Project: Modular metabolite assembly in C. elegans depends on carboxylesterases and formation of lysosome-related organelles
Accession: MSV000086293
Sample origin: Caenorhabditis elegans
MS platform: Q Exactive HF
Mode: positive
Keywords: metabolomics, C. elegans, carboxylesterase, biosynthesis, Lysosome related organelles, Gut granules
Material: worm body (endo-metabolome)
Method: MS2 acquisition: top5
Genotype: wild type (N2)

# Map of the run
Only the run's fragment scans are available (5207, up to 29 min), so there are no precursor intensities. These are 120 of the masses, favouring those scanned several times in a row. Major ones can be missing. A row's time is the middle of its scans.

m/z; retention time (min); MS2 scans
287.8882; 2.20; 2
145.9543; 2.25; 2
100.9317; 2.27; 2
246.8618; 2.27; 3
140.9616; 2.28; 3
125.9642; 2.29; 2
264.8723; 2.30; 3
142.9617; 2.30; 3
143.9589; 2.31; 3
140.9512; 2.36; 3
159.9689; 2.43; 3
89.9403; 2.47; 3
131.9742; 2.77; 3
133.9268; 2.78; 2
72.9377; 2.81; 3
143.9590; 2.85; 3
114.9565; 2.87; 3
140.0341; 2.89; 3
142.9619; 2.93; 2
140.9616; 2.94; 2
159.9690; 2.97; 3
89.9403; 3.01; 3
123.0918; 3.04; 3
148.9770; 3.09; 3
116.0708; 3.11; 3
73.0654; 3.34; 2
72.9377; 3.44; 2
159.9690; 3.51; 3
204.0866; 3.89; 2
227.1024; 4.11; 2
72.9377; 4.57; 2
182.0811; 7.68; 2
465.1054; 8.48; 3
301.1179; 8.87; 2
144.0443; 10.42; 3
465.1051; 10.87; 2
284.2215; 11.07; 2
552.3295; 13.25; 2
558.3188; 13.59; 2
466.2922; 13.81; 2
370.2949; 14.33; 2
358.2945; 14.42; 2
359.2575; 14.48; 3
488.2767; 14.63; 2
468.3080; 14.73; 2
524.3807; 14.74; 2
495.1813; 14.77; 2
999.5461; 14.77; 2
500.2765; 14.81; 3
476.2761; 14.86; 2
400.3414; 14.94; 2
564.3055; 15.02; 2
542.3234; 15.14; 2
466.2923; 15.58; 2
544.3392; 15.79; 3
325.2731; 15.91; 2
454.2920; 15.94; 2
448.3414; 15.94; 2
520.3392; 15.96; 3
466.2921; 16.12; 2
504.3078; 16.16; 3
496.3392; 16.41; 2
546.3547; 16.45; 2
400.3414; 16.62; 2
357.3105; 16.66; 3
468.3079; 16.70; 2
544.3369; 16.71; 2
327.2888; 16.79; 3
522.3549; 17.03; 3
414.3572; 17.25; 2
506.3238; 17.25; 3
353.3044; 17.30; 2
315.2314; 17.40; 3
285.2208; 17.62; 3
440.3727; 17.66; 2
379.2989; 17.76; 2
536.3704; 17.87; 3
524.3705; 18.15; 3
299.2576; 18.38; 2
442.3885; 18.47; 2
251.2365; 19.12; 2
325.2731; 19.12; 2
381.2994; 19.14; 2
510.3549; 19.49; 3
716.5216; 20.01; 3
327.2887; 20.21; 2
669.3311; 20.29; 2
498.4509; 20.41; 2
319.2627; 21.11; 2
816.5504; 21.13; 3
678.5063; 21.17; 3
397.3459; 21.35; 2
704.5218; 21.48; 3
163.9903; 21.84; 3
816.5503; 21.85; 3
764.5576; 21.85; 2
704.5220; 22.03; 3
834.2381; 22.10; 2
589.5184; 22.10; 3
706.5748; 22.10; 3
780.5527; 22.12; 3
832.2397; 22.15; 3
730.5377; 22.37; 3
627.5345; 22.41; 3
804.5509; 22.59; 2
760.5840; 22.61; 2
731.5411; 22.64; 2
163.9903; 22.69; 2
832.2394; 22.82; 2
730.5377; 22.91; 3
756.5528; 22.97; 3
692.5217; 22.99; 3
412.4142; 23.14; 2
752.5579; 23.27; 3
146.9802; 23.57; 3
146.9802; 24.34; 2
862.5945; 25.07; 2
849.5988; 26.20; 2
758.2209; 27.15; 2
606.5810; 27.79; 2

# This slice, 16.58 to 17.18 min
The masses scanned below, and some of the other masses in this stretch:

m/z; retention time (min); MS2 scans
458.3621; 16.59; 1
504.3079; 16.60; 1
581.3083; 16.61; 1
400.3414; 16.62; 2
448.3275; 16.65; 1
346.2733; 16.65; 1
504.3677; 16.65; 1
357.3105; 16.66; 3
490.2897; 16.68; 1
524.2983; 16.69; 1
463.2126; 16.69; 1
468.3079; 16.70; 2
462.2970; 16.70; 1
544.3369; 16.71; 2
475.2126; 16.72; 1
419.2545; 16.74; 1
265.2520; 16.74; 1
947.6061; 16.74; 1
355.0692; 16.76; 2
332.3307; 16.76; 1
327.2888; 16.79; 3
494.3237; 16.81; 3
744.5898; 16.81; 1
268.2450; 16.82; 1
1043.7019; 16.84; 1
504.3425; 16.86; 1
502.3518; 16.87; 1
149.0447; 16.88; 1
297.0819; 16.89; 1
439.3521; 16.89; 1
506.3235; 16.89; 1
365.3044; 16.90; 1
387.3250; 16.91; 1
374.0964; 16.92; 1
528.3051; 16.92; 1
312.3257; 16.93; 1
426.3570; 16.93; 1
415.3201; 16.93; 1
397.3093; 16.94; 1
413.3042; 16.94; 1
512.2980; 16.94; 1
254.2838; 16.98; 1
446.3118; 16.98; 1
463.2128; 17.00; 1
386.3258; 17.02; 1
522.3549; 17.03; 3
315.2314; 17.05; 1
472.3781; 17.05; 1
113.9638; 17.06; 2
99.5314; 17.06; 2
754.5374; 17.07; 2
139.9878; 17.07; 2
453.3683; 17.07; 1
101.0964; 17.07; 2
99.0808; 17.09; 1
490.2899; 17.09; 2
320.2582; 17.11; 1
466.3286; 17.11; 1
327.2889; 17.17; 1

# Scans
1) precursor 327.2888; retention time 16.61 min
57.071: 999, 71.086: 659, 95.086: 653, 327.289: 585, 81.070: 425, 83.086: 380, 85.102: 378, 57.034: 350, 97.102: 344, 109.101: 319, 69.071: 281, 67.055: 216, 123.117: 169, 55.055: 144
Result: The ion is C20H39O3+. Confidence 1.00. Class: Glycerolipids.
Annotated peaks: 55.055 = C4H7+; 57.034 = C3H5O+; 57.071 = C4H9+; 67.055 = C5H7+; 69.071 = C5H9+; 71.086 = C5H11+; 81.070 = C6H9+; 83.086 = C6H11+; 85.102 = C6H13+; 95.086 = C7H11+; 97.102 = C7H13+; 109.101 = C8H13+; 123.117 = C9H15+; 327.289 = C20H39O3+ precursor

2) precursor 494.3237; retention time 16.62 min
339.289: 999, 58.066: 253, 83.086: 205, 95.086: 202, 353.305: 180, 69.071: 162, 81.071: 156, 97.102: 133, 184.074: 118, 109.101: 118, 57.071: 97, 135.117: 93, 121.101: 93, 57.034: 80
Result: The ion is C24H49NO7P+. Confidence 0.96. Class: Glycerophospholipids.
Annotated peaks: 57.034 = C3H5O+; 57.071 = C4H9+; 58.066 = C3H8N+; 69.071 = C5H9+; 81.071 = C6H9+; 83.086 = C6H11+; 95.086 = C7H11+; 97.102 = C7H13+; 109.101 = C8H13+; 121.101 = C9H13+; 135.117 = C10H15+; 184.074 = C5H15NO4P+

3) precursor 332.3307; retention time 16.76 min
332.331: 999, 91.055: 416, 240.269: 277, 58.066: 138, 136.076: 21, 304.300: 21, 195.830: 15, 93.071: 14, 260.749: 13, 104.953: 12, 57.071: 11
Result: The ion is C23H42N+. Confidence 1.00. Class: Benzene and substituted derivatives.
Annotated peaks: 58.066 = C3H8N+; 91.055 = C7H7+; 240.269 = C16H34N+ (C7H8 lost); 304.300 = C21H38N+ (C2H4 lost); 332.331 = C23H42N+ precursor

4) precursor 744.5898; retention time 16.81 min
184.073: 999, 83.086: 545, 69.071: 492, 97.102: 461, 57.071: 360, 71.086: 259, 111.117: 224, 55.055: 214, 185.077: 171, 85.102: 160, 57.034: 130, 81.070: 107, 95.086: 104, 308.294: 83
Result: Lipid: PC O-34:2 (C42H82NO7P, [M+H]+).
Annotated peaks: 55.055 = C4H7+; 57.034 = C3H5O+; 57.071 = C4H9+; 69.071 = C5H9+; 71.086 = C5H11+; 81.070 = C6H9+; 83.086 = C6H11+; 85.102 = C6H13+; 95.086 = C7H11+; 97.102 = C7H13+; 111.117 = C8H15+; 184.073 = C5H15NO4P+

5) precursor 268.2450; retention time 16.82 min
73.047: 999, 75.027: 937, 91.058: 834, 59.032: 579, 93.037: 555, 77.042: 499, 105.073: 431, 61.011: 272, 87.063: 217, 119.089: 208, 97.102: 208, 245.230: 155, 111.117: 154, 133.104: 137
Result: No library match. No formula scored well.

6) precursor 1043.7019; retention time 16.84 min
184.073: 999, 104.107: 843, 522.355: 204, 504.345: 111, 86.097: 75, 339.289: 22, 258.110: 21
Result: The ion is C52H105N2O14P2+. Confidence 0.99. Class: Glycerophospholipids.
Annotated peaks: 86.097 = C5H12N+; 104.107 = C5H14NO+; 184.073 = C5H15NO4P+; 504.345 = C30H48O6+•

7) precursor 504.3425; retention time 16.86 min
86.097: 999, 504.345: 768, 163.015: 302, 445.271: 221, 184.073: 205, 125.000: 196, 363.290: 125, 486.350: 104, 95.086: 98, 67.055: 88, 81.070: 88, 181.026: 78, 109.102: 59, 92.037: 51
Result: Ion formula probably C26H51NO6P+. Confidence 0.84. Class: Glycerophospholipids.
Annotated peaks: 67.055 = C5H7+; 81.070 = C6H9+; 86.097 = C5H12N+; 95.086 = C7H11+; 109.102 = C8H13+; 125.000 = C2H6O4P+; 163.015 = C5H8O4P+; 181.026 = C5H10O5P+; 184.073 = C5H15NO4P+; 363.290 = C23H39O3+; 445.271 = C23H42O6P+ (C3H9N lost); 504.345 = C26H51NO6P+ precursor

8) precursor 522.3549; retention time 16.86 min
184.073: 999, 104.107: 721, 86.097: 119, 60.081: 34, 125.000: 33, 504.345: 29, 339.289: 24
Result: Fragments are those of a lysophosphatidylcholine. Mass fits LPC 18:1, C26H52NO7P, as [M+H]+.
Annotated peaks: 86.097 = C5H12N+; 104.107 = C5H14NO+; 184.073 = C5H15NO4P+

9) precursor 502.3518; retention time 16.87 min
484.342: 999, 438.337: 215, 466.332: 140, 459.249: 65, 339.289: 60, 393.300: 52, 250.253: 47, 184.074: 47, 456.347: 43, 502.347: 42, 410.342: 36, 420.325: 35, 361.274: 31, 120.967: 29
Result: The ion is C30H48NO5+.

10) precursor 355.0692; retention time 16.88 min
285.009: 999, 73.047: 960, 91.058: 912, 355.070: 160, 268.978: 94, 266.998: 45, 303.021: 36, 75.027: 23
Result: Likely siloxane background ion. Confidence 0.95.

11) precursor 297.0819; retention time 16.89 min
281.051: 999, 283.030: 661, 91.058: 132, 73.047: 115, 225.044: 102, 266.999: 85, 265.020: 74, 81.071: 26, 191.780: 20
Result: Likely iron adduct ion: FeC10H25O4S+. Confidence 0.68.

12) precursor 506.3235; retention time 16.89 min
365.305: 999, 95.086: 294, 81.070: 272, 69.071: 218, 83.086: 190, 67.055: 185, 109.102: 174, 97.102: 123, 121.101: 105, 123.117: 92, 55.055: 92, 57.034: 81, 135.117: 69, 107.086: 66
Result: Level 3: LPE 20:2 | C25H48NO7P | [M+H]+.
Annotated peaks: 55.055 = C4H7+; 57.034 = C3H5O+; 67.055 = C5H7+; 69.071 = C5H9+; 81.070 = C6H9+; 83.086 = C6H11+; 95.086 = C7H11+; 97.102 = C7H13+; 107.086 = C8H11+; 109.102 = C8H13+; 121.101 = C9H13+; 123.117 = C9H15+; 135.117 = C10H15+

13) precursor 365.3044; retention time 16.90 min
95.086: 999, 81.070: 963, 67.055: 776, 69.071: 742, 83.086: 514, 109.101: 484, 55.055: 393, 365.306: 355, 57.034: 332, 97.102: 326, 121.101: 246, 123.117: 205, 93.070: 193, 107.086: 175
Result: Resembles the [M+H-H2O]+ spectrum of MG 16:1 (m/z 311.2581); the precursor differs by +C4H6. That gives C23H41O3+. The scaffold is a hypothesis.
Annotated peaks: 55.055 = C4H7+; 57.034 = C3H5O+; 67.055 = C5H7+; 69.071 = C5H9+; 81.070 = C6H9+; 83.086 = C6H11+; 93.070 = C7H9+; 95.086 = C7H11+; 97.102 = C7H13+; 107.086 = C8H11+; 109.101 = C8H13+; 121.101 = C9H13+; 123.117 = C9H15+; 365.306 = C23H41O3+ precursor

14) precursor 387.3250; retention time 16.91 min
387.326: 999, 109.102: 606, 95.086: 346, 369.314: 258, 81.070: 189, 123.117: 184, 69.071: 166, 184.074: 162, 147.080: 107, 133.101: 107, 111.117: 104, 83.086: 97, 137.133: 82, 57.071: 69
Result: The ion is C26H43O2+. Confidence 0.97.
Annotated peaks: 57.071 = C4H9+; 69.071 = C5H9+; 81.070 = C6H9+; 83.086 = C6H11+; 95.086 = C7H11+; 109.102 = C8H13+; 111.117 = C8H15+; 123.117 = C9H15+; 133.101 = C10H13+; 137.133 = C10H17+; 147.080 = C10H11O+; 387.326 = C26H43O2+ precursor

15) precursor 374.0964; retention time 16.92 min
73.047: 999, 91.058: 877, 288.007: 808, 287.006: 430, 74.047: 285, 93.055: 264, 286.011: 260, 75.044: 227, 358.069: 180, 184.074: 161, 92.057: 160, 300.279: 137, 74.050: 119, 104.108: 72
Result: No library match. No formula scored well. Small ions: 104.108 C5H14NO+, 93.055 C3H9O3+, 75.044 C3H7O2+.

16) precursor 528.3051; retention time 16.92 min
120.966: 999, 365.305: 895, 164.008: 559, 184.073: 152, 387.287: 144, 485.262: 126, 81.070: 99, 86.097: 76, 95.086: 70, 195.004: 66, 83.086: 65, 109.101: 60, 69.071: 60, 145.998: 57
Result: Comes out with scan 12, and together they fit one molecule, C25H48NO7P, as [M+H]+ there and [M+Na]+ here. The ion is then C25H48NNaO7P+.
Annotated peaks: 69.071 = C5H9+; 81.070 = C6H9+; 83.086 = C6H11+; 86.097 = C5H12N+; 95.086 = C7H11+; 109.101 = C8H13+; 145.998 = C2H6NNaO3P+; 164.008 = C2H8NNaO4P+; 195.004 = C3H9NaO6P+; 365.305 = C21H42NaO3+

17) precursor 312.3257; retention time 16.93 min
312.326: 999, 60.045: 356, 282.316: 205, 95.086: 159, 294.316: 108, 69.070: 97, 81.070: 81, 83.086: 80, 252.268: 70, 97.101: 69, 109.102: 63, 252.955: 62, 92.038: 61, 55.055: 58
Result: The ion is C20H42NO+. Confidence 1.00.
Annotated peaks: 55.055 = C4H7+; 60.045 = C2H6NO+; 69.070 = C5H9+; 81.070 = C6H9+; 83.086 = C6H11+; 95.086 = C7H11+; 97.101 = C7H13+; 109.102 = C8H13+; 282.316 = C19H40N+ (CH2O lost); 294.316 = C20H40N+ (H2O lost); 312.326 = C20H42NO+ precursor

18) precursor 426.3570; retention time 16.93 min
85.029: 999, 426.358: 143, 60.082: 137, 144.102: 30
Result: The ion is C25H48NO4+. Confidence 1.00. Class: Fatty Acyls.
Annotated peaks: 60.082 = C3H10N+; 85.029 = C4H5O2+; 426.358 = C25H48NO4+ precursor

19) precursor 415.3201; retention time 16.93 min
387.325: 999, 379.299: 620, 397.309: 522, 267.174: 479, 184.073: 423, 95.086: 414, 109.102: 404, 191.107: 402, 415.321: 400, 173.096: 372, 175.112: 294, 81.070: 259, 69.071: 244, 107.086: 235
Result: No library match. No formula scored well. Small ions: 109.102 C8H13+, 107.086 C8H11+, 95.086 C7H11+, 81.070 C6H9+, 69.071 C5H9+.

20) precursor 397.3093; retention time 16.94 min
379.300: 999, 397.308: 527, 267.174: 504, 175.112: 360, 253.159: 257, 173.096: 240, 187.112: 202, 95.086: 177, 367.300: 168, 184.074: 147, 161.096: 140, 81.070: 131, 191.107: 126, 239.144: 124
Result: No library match. No formula scored well. Precursor loses H2O to 379.300, CH2O to 367.300. Small ions: 95.086 C7H11+, 81.070 C6H9+.

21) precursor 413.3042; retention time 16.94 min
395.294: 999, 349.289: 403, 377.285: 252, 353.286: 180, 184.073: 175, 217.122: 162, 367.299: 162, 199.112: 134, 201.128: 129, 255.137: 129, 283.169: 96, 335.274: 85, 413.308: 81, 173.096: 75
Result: Ion formula probably C27H41O3+.

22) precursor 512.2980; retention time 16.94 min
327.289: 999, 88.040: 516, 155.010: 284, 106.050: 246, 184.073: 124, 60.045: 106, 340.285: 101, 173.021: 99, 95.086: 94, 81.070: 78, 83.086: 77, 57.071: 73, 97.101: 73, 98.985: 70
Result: The ion is C23H47NO9P+. Confidence 1.00. Class: Glycerophospholipids.
Annotated peaks: 57.071 = C4H9+; 60.045 = C2H6NO+; 81.070 = C6H9+; 83.086 = C6H11+; 88.040 = C3H6NO2+; 95.086 = C7H11+; 97.101 = C7H13+; 98.985 = H4O4P+; 106.050 = C3H8NO3+; 155.010 = C3H8O5P+; 173.021 = C3H10O6P+; 184.073 = C5H15NO4P+; 340.285 = C20H38NO3+

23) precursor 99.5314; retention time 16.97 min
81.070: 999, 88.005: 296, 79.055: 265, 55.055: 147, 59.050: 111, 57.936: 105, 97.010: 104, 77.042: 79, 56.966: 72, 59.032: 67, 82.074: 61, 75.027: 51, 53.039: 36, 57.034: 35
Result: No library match. No formula scored well.

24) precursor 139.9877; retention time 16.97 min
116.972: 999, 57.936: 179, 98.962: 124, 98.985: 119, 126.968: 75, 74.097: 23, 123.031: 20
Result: Likely inorganic or metal-containing ion. Confidence 0.80.

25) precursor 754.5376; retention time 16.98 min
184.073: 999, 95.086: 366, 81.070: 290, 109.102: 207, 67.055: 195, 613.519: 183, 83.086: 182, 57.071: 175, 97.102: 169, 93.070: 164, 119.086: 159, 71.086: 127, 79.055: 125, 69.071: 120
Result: The ion is C42H77NO8P+. Confidence 0.98. Class: Glycerophospholipids.
Annotated peaks: 57.071 = C4H9+; 67.055 = C5H7+; 69.071 = C5H9+; 71.086 = C5H11+; 79.055 = C6H7+; 81.070 = C6H9+; 83.086 = C6H11+; 93.070 = C7H9+; 95.086 = C7H11+; 97.102 = C7H13+; 109.102 = C8H13+; 119.086 = C9H11+; 184.073 = C5H15NO4P+; 613.519 = C40H69O4+

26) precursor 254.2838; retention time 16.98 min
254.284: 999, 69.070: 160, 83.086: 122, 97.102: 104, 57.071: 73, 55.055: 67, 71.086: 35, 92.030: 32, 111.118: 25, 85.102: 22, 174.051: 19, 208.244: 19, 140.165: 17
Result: The ion is C17H36N+. Confidence 1.00.
Annotated peaks: 55.055 = C4H7+; 57.071 = C4H9+; 69.070 = C5H9+; 71.086 = C5H11+; 83.086 = C6H11+; 85.102 = C6H13+; 97.102 = C7H13+; 111.118 = C8H15+; 254.284 = C17H36N+ precursor

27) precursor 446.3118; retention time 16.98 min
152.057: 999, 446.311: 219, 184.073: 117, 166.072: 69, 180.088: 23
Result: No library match. No formula scored well.

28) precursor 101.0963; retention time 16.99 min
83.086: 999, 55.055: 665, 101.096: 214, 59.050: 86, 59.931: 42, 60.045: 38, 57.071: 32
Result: Likely formula C6H12O ([M+H]+, ion C6H13O+). Confidence 0.89.
Possible structures for C6H12O [M+H]+ (probability): Ethyl isopropyl ketone, CCC(=O)C(C)C, p=0.12; Methyl isobutyl ketone, CC(=O)CC(C)C, p=0.03; not listed, p=0.85
Annotated peaks: 55.055 = C4H7+ (C2H6O lost); 59.050 = C3H7O+ (C3H6 lost); 83.086 = C6H11+ (H2O lost); 101.096 = C6H13O+ precursor

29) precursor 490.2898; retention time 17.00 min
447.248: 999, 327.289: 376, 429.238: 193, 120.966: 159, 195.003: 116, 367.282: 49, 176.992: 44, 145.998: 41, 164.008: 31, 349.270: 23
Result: The ion is C22H46NNaO7P+.

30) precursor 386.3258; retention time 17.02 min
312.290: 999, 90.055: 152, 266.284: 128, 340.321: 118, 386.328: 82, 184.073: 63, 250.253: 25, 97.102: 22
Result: The ion is C22H44NO4+.

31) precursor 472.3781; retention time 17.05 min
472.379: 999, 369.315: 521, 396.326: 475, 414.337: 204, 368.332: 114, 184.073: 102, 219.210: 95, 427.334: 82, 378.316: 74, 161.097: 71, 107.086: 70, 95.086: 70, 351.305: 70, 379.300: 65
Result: The ion is C30H50NO3+. Confidence 0.97.
Annotated peaks: 95.086 = C7H11+; 107.086 = C8H11+; 161.097 = C11H13O+; 368.332 = C26H42N+; 369.315 = C26H41O+; 378.316 = C27H40N+; 379.300 = C27H39O+; 396.326 = C27H42NO+ (C3H8O2 lost); 414.337 = C27H44NO2+ (C3H6O lost); 472.379 = C30H50NO3+ precursor

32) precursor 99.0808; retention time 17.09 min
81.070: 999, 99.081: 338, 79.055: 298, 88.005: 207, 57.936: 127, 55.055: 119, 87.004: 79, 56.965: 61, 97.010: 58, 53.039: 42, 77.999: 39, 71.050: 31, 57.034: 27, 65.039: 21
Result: Likely formula C6H10O ([M+H]+, ion C6H11O+). Confidence 0.79.
Possible structures for C6H10O [M+H]+ (probability): Cyclohexanone, O=C1CCCCC1, p=0.10; not listed, p=0.90
Annotated peaks: 53.039 = C4H5+ (C2H6O lost); 55.055 = C4H7+ (C2H4O lost); 81.070 = C6H9+ (H2O lost); 99.081 = C6H11O+ precursor

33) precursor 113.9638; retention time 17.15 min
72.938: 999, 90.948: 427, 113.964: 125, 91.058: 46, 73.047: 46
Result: Likely iron adduct ion: FeC2H4NO+. Confidence 0.97.

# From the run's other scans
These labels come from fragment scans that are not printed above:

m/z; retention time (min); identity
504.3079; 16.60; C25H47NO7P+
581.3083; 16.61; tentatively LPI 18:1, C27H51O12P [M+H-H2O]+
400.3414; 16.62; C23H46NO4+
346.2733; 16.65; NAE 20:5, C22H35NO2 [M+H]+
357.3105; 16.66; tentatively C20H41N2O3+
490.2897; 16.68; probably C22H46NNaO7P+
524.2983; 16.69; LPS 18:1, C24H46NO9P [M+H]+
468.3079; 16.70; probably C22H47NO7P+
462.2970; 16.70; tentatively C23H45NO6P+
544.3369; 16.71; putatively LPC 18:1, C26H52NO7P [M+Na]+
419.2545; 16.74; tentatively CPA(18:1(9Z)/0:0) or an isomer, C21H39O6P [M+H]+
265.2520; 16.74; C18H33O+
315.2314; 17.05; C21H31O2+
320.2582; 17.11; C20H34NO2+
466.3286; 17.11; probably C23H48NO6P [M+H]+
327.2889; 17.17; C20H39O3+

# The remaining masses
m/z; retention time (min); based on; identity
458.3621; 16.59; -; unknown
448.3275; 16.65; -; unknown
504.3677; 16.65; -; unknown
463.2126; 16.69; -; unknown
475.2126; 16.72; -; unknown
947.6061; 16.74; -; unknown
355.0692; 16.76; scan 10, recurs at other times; probably a siloxane background ion (perhaps background, or a peak's tail)
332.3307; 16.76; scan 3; C23H42N+
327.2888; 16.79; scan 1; C20H39O3+
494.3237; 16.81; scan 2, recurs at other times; C24H49NO7P+ (perhaps background, or a peak's tail)
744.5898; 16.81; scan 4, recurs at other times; PC O-34:2, C42H82NO7P [M+H]+ (perhaps background, or a peak's tail)
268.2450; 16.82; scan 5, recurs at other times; unknown (perhaps background, or a peak's tail)
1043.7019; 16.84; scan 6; C52H105N2O14P2+
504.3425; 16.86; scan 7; tentatively C26H51NO6P+
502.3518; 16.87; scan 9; probably C30H48NO5+
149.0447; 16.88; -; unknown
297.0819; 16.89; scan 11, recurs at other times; probably an iron adduct ion (perhaps background, or a peak's tail)
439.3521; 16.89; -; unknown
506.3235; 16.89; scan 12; LPE 20:2, C25H48NO7P [M+H]+
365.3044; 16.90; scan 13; C23H41O3+
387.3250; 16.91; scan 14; C26H43O2+
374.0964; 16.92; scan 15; unknown
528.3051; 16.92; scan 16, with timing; probably [M+Na]+ of the molecule that gives 506.3235 (LPE 20:2)
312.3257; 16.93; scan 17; C20H42NO+
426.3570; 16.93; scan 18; C25H48NO4+
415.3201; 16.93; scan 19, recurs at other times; unknown (perhaps background, or a peak's tail)
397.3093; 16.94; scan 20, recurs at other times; unknown (perhaps background, or a peak's tail)
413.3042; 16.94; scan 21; tentatively C27H41O3+
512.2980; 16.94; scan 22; C23H47NO9P+
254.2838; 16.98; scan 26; C17H36N+
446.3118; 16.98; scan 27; unknown
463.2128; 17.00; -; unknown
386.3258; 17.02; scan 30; probably C22H44NO4+
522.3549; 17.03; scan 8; LPC 18:1, C26H52NO7P [M+H]+
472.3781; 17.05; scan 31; C30H50NO3+
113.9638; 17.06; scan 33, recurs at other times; probably an iron adduct ion (perhaps background, or a peak's tail)
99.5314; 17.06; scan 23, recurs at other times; unknown (perhaps background, or a peak's tail)
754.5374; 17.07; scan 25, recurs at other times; C42H77NO8P+ (perhaps background, or a peak's tail)
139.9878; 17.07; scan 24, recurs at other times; probably an inorganic or metal-containing ion (perhaps background, or a peak's tail)
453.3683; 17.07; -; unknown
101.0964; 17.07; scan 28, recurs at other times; probably C6H12O [M+H]+ (perhaps background, or a peak's tail)
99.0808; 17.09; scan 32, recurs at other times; probably C6H10O [M+H]+ (perhaps background, or a peak's tail)
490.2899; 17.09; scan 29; probably C22H46NNaO7P+

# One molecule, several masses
- At 16.89 min, 2 masses probably come from one molecule, LPE 20:2 (C25H48NO7P): 506.3235 [M+H]+ and 528.3051 [M+Na]+.